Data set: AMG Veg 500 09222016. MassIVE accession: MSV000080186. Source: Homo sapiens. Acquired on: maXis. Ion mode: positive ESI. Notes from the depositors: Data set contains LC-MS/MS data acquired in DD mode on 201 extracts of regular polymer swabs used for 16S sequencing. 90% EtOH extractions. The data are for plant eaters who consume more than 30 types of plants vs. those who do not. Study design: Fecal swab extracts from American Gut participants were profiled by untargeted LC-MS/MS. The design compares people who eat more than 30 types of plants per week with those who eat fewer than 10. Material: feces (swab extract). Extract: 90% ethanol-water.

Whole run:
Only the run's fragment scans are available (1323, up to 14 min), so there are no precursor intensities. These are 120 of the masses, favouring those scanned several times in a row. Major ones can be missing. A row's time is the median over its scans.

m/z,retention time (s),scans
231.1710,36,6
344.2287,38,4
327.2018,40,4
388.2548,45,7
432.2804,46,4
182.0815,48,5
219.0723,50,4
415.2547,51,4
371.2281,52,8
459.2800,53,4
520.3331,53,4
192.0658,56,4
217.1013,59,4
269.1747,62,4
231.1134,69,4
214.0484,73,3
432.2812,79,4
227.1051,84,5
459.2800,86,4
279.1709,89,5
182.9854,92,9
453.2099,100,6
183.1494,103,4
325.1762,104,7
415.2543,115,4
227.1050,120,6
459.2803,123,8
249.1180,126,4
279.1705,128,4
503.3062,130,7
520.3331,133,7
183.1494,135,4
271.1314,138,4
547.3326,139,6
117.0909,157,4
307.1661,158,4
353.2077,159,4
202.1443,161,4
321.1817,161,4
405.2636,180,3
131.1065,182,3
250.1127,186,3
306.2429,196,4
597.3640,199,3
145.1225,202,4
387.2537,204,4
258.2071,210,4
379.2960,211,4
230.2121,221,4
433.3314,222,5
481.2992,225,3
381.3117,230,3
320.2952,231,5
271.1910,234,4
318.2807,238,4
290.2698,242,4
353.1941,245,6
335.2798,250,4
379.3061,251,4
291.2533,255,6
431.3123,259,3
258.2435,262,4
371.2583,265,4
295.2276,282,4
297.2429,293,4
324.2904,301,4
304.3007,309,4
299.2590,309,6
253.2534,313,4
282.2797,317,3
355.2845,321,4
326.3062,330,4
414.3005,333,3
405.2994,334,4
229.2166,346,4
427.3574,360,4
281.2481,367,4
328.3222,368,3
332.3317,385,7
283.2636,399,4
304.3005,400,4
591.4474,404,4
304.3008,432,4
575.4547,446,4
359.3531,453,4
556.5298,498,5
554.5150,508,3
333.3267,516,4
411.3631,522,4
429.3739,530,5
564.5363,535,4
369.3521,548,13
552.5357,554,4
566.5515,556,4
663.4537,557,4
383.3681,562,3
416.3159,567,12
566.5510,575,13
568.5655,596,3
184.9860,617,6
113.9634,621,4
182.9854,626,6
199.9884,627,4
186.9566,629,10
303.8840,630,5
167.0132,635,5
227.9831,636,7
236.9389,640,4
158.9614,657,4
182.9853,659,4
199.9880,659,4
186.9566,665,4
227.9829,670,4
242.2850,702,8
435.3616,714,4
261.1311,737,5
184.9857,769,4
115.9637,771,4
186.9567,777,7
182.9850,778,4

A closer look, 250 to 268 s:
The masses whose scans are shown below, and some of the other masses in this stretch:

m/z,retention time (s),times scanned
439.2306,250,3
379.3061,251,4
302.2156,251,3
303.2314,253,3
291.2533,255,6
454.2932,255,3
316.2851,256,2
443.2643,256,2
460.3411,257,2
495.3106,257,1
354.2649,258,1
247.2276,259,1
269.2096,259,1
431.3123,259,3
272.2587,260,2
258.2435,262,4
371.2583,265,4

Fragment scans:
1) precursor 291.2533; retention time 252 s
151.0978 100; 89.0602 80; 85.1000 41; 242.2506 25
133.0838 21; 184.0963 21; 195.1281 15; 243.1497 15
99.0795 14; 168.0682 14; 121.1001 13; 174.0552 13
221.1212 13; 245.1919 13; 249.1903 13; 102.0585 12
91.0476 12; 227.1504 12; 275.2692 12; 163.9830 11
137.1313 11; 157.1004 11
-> Best ion formula, uncertain: C16H35O4+.

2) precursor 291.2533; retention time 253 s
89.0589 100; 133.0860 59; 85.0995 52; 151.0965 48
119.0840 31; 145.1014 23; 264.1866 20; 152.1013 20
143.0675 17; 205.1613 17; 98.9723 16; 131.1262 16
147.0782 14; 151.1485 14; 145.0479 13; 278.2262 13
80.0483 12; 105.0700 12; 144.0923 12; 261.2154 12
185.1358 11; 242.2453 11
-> Likely formula C16H34O4 ([M+H]+, ion C16H35O4+).

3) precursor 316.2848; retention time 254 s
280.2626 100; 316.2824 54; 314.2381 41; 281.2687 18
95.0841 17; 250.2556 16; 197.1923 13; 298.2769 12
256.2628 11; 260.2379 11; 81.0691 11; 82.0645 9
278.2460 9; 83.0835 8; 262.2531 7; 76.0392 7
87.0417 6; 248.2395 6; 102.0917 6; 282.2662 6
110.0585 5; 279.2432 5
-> Precursor loses 2 H2O to 280.2626, C2H4O2 to 256.2628. Fragments with one fitting formula: 102.0917 C5H12NO+, 82.0645 C5H8N+, 81.0691 C6H9+, 76.0392 C2H6NO2+.

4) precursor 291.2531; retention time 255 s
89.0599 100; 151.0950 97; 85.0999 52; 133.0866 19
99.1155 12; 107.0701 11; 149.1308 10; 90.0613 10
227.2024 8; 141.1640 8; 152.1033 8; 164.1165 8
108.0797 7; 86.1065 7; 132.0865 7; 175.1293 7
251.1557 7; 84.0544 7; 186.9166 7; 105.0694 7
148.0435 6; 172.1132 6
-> Ion formula C16H35O4+; adduct and structure open. This scan alone may not settle the call.

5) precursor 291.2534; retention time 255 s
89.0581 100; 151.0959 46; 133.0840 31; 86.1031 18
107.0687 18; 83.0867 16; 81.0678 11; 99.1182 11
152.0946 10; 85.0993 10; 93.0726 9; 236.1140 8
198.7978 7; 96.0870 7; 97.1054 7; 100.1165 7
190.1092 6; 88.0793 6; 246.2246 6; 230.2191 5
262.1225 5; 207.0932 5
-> Likely formula C16H34O4 ([M+H]+, ion C16H35O4+). Some main peaks are unassigned, so the spectrum may be mixed.

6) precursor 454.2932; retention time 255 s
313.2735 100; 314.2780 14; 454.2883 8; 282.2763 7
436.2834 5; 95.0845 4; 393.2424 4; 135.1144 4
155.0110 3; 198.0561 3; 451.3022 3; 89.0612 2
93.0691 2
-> Lipid: LPE 16:0 (C21H44NO7P, [M+H]+).
Peaks:
- m/z 313.2735 C19H37O3+
- m/z 436.2834 C21H43NO6P+ (H2O lost)
- m/z 454.2883 precursor

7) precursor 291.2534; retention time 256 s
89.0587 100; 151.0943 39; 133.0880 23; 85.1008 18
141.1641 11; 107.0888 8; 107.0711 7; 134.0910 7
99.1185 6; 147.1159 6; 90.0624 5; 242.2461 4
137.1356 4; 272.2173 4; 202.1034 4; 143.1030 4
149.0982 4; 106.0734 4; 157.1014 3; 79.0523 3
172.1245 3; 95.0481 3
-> Likely formula C16H34O4 ([M+H]+, ion C16H35O4+). Estimated probability 0.91. Likely class: Organooxygen compounds. This scan alone may not settle the call.
Chance of each structure for C16H34O4 [M+H]+:
- 2-[2-(2-decoxyethoxy)ethoxy]ethanol, CCCCCCCCCCOCCOCCOCCO, p=0.35
- 2-[2-[2-(3-methylnonoxy)ethoxy]ethoxy]ethanol, CCCCCCC(C)CCOCCOCCOCCO, p=0.04
- 2-[2-[2-(6-methylnonoxy)ethoxy]ethoxy]ethanol, CCCC(C)CCCCCOCCOCCOCCO, p=0.04
- none of these, p=0.57
Peaks:
- m/z 85.1008 C6H13+
- m/z 107.0711 C4H11O3+
- m/z 141.1641 C10H21+
- m/z 147.1159 C11H15+

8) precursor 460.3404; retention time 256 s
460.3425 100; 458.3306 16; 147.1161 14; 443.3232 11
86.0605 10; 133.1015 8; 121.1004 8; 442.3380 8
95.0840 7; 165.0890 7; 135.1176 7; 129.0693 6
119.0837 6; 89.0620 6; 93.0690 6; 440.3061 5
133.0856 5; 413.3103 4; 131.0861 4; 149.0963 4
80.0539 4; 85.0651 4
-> Fragments with one fitting formula: 149.0963 C10H13O+, 147.1161 C11H15+, 133.1015 C10H13+, 133.0856 C6H13O3+, 131.0861 C10H11+, 129.0693 C10H9+, 121.1004 C9H13+, 86.0605 C4H8NO+, 85.0651 C5H9O+. Often a marker: 133.0856 (polyethylene glycol unit); isomers are possible.

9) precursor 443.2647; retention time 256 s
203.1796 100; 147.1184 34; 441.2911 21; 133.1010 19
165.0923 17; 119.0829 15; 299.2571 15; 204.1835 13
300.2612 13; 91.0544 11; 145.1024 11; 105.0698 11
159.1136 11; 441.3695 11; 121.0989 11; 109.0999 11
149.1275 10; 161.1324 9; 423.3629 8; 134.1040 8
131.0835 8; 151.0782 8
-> Ion formula C23H39O8+; adduct and structure open.

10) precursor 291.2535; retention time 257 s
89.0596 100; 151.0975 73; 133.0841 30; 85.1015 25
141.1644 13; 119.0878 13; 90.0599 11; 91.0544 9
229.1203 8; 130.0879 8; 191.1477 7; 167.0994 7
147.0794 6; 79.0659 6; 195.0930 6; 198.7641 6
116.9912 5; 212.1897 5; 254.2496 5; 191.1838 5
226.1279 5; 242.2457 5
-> Likely formula C16H34O4 ([M+H]+, ion C16H35O4+). Estimated probability 0.98.
Chance of each structure for C16H34O4 [M+H]+:
- 2-[2-(2-decoxyethoxy)ethoxy]ethanol, CCCCCCCCCCOCCOCCOCCO, p=0.39
- 2-[2-[2-(3-methylnonoxy)ethoxy]ethoxy]ethanol, CCCCCCC(C)CCOCCOCCOCCO, p=0.04
- 2-[2-[2-(6-methylnonoxy)ethoxy]ethoxy]ethanol, CCCC(C)CCCCCOCCOCCOCCO, p=0.04
- none of these, p=0.53
Peaks:
- m/z 85.1015 C6H13+
- m/z 91.0544 C7H7+
- m/z 141.1644 C10H21+

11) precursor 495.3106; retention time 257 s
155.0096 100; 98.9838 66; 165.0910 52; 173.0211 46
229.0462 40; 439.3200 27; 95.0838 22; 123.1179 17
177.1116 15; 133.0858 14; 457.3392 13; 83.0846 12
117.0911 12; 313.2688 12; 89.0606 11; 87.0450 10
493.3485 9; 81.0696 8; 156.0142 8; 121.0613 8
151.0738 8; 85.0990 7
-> Fragments with one fitting formula: 133.0858 C6H13O3+, 117.0911 C6H13O2+, 81.0696 C6H9+.

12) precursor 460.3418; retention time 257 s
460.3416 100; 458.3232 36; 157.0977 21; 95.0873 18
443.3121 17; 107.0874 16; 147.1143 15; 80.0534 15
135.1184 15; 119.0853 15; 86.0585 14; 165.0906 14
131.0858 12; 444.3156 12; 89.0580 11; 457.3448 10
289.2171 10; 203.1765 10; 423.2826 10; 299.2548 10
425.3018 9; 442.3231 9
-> Fragments with one fitting formula: 131.0858 C10H11+, 119.0853 C9H11+.

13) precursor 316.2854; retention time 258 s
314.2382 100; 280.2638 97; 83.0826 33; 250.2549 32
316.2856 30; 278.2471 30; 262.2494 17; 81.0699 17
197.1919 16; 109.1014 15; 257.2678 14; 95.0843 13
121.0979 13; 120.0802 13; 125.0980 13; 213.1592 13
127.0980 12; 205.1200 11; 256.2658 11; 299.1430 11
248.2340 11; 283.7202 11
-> Best ion formula, uncertain: C18H38NO3+.

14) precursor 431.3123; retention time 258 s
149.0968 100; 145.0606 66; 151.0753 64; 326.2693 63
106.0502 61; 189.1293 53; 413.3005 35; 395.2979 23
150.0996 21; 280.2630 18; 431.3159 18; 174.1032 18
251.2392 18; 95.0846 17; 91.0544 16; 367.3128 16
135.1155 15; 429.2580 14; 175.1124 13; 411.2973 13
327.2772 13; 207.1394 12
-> Best ion formula, uncertain: C22H43N2O6+. Estimated probability 0.55.
Peaks:
- m/z 91.0544 C7H7+
- m/z 95.0846 C7H11+
- m/z 106.0502 C3H8NO3+
- m/z 145.0606 C5H9N2O3+
- m/z 149.0968 C10H13O+
- m/z 151.0753 C9H11O2+
- m/z 174.1032 C12H14O+•
- m/z 175.1124 C12H15O+
- m/z 280.2630 C18H34NO+
- m/z 326.2693 C19H36NO3+
- m/z 413.3005 C22H41N2O5+ (H2O lost)

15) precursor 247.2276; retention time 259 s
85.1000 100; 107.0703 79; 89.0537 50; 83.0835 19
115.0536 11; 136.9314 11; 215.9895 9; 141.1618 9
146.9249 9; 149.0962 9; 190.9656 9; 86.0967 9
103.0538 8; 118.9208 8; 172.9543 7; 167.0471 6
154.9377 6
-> Ion formula C14H31O3+; adduct and structure open. This scan alone may not settle the call.

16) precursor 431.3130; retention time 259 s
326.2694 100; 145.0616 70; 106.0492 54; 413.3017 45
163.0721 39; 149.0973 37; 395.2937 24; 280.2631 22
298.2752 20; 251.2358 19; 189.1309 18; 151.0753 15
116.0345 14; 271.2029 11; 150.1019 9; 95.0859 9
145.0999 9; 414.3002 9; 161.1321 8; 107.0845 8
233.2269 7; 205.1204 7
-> Likely formula C22H42N2O6 ([M+H]+, ion C22H43N2O6+). Estimated probability 0.95. Likely class: Carboxylic acids and derivatives.
Chance of each structure for C22H42N2O6 [M+H]+:
- N-3-hydroxy-13-methyl-hexadecanoyl glycyl-serine, CC(C)CCCCCCCCCCCC(O)CC(=O)NCC(=O)NC(CO)C(=O)O, p=0.46
- CCCCCCCCCCCCCCC(O)CC(=O)NCC(=O)NC(CO)C(=O)O (in silico), p=0.04
- none of these, p=0.50
Peaks:
- m/z 95.0859 C7H11+
- m/z 106.0492 C3H8NO3+
- m/z 107.0845 C8H11+
- m/z 116.0345 C4H6NO3+
- m/z 145.0616 C5H9N2O3+
- m/z 151.0753 C9H11O2+
- m/z 161.1321 C12H17+
- m/z 163.0721 C5H11N2O4+
- m/z 233.2269 C17H29+
- m/z 251.2358 C17H31O+
- m/z 280.2631 C18H34NO+
- m/z 326.2694 C19H36NO3+
- m/z 413.3017 C22H41N2O5+ (H2O lost)

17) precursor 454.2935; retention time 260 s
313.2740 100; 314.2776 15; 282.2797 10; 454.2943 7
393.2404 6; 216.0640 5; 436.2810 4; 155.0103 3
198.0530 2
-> lysophosphatidylethanolamine; LPE 16:0; C21H44NO7P; [M+H]+.
Peaks:
- m/z 216.0640 C5H15NO6P+
- m/z 282.2797 C18H36NO+
- m/z 313.2740 C19H37O3+
- m/z 393.2404 C19H38O6P+ (C2H7NO lost)
- m/z 436.2810 C21H43NO6P+ (H2O lost)
- m/z 454.2943 precursor

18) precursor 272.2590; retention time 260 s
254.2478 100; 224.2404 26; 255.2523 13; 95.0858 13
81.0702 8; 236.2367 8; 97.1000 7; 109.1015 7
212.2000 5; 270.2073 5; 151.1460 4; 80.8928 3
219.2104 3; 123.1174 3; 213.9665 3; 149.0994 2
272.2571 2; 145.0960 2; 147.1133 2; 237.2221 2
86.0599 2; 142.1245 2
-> Likely formula C16H33NO2 ([M+H]+, ion C16H34NO2+). Estimated probability 0.94.
Peaks:
- m/z 81.0702 C6H9+
- m/z 95.0858 C7H11+
- m/z 109.1015 C8H13+
- m/z 212.2000 C13H26NO+ (C3H8O lost)
- m/z 236.2367 C16H30N+ (2 H2O lost)
- m/z 254.2478 C16H32NO+ (H2O lost)
- m/z 272.2571 precursor

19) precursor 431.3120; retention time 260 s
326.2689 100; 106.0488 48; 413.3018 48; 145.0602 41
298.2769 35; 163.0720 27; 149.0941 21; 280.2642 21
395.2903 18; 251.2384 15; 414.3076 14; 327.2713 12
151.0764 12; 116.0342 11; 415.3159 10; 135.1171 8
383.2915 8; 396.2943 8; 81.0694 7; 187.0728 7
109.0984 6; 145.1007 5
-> Likely formula C22H42N2O6 ([M+H]+, ion C22H43N2O6+). Estimated probability 0.97. Likely class: Carboxylic acids and derivatives.
Chance of each structure for C22H42N2O6 [M+H]+:
- N-3-hydroxy-13-methyl-hexadecanoyl glycyl-serine, CC(C)CCCCCCCCCCCC(O)CC(=O)NCC(=O)NC(CO)C(=O)O, p=0.46
- CCCCCCCCCCCCCCC(O)CC(=O)NCC(=O)NC(CO)C(=O)O (in silico), p=0.04
- none of these, p=0.50
Peaks:
- m/z 81.0694 C6H9+
- m/z 106.0488 C3H8NO3+
- m/z 116.0342 C4H6NO3+
- m/z 135.1171 C10H15+
- m/z 145.0602 C5H9N2O3+
- m/z 145.1007 C11H13+
- m/z 163.0720 C5H11N2O4+
- m/z 280.2642 C18H34NO+
- m/z 326.2689 C19H36NO3+
- m/z 383.2915 C21H39N2O4+ (CH4O2 lost)
- m/z 395.2903 C22H39N2O4+ (2 H2O lost)
- m/z 413.3018 C22H41N2O5+ (H2O lost)

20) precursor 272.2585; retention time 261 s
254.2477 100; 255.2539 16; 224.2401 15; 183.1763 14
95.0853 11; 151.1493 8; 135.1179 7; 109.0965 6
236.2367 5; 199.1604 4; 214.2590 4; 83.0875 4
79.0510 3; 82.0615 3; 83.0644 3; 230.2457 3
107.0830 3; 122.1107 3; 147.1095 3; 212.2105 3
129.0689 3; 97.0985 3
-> Ion formula C16H34NO2+; adduct and structure open. This scan alone may not settle the call. Estimated probability 0.96.
Peaks:
- m/z 95.0853 C7H11+
- m/z 236.2367 C16H30N+ (2 H2O lost)
- m/z 254.2477 C16H32NO+ (H2O lost)

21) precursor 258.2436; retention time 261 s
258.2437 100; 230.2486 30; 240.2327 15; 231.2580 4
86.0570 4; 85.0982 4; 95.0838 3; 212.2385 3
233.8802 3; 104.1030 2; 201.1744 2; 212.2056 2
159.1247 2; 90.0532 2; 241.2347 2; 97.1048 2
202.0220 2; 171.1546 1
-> Precursor loses H2O to 240.2327, CO to 230.2486, CH2O2 to 212.2385. Ranked ion formulas (unconfirmed): C15H32NO2+, score 0.89. If right, neutral C15H31NO2, [M+H]+. If C15H32NO2+: fragment formulas: 240.2327 C15H30NO+, 230.2486 C14H32NO+.

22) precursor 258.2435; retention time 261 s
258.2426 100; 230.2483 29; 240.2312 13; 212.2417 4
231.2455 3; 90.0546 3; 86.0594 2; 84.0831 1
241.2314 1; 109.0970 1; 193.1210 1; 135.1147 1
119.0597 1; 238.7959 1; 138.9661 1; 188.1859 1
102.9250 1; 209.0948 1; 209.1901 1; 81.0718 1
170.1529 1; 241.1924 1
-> Precursor loses CO to 230.2483. Ranked ion formulas (unconfirmed): C15H32NO2+, score 0.95. If right, neutral C15H31NO2, [M+H]+. If C15H32NO2+: peaks explained: 240.2312 C15H30NO+, 230.2483 C14H32NO+, 90.0546 C3H8NO2+, 86.0594 C4H8NO+.

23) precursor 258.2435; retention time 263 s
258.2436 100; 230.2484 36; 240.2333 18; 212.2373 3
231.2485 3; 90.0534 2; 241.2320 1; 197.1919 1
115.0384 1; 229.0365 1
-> Precursor loses H2O to 240.2333, CO to 230.2484.

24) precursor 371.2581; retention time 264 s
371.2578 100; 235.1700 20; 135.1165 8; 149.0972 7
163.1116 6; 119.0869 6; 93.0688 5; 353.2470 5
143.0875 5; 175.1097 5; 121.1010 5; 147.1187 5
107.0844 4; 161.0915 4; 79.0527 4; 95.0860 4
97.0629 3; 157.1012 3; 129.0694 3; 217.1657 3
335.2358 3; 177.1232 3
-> [M+H]+ of C24H34O3, probably 3-oxochola-4,6-dien-24-oate, CC(CCC(=O)O)C1CCC2C3C=CC4=CC(=O)CCC4(C)C3CCC12C. Estimated probability 0.80. Likely class: Steroids and steroid derivatives. This scan alone may not settle the call.
Chance of each structure for C24H34O3 [M+H]+:
- 3-oxochola-4,6-dien-24-oate, CC(CCC(=O)O)C1CCC2C3C=CC4=CC(=O)CCC4(C)C3CCC12C, p=0.80
- C=CCC1CC2=CC(=O)CCC2(C)C2CCC3(C)C(CC(=O)O)CCC3C12, p=0.03
- none of these, p=0.17
Peaks:
- m/z 93.0688 C7H9+
- m/z 95.0860 C7H11+
- m/z 107.0844 C8H11+
- m/z 121.1010 C9H13+
- m/z 129.0694 C10H9+
- m/z 135.1165 C10H15+
- m/z 157.1012 C12H13+
- m/z 163.1116 C11H15O+
- m/z 235.1700 C15H23O2+
- m/z 335.2358 C24H31O+ (2 H2O lost)
- m/z 353.2470 C24H33O2+ (H2O lost)
- m/z 371.2578 precursor

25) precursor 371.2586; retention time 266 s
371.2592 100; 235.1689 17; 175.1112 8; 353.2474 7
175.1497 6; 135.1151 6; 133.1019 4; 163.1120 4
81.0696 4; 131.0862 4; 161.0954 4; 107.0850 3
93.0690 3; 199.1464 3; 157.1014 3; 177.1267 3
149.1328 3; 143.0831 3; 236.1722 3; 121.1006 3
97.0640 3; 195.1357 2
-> [M+H]+ of C24H34O3, probably 3-oxochola-4,6-dien-24-oate, CC(CCC(=O)O)C1CCC2C3C=CC4=CC(=O)CCC4(C)C3CCC12C. Estimated probability 0.84. Likely class: Steroids and steroid derivatives.
Chance of each structure for C24H34O3 [M+H]+:
- 3-oxochola-4,6-dien-24-oate, CC(CCC(=O)O)C1CCC2C3C=CC4=CC(=O)CCC4(C)C3CCC12C, p=0.84
- C=CCC1CC2=CC(=O)CCC2(C)C2CCC3(C)C(CC(=O)O)CCC3C12, p=0.03
- none of these, p=0.13
Peaks:
- m/z 81.0696 C6H9+
- m/z 93.0690 C7H9+
- m/z 97.0640 C6H9O+
- m/z 107.0850 C8H11+
- m/z 121.1006 C9H13+
- m/z 131.0862 C10H11+
- m/z 133.1019 C10H13+
- m/z 149.1328 C11H17+
- m/z 157.1014 C12H13+
- m/z 161.0954 C11H13O+
- m/z 163.1120 C11H15O+
- m/z 175.1112 C12H15O+
- m/z 177.1267 C12H17O+
- m/z 235.1689 C15H23O2+
- m/z 353.2474 C24H33O2+ (H2O lost)
- m/z 371.2592 precursor

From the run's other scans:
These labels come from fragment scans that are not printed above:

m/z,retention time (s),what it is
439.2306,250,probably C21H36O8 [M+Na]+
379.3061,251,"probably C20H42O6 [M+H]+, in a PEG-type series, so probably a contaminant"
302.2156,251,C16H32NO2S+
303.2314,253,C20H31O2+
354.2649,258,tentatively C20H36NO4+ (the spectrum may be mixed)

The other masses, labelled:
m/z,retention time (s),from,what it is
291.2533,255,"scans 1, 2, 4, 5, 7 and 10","probably C16H34O4 [M+H]+, in a PEG-type series, so probably a contaminant"
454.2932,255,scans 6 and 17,"LPE 16:0, C21H44NO7P [M+H]+"
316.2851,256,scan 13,tentatively C18H38NO3+
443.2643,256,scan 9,probably C23H39O8+
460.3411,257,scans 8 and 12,unknown
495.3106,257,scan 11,unknown
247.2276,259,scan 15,"probably C14H31O3+, in a PEG-type series, so probably a contaminant"
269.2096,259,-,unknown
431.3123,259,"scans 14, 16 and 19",probably C22H42N2O6 [M+H]+
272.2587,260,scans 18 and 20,probably C16H33NO2 [M+H]+
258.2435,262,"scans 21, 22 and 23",unknown
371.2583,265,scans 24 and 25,"likely 3-oxochola-4,6-dien-24-oate, C24H34O3 [M+H]+"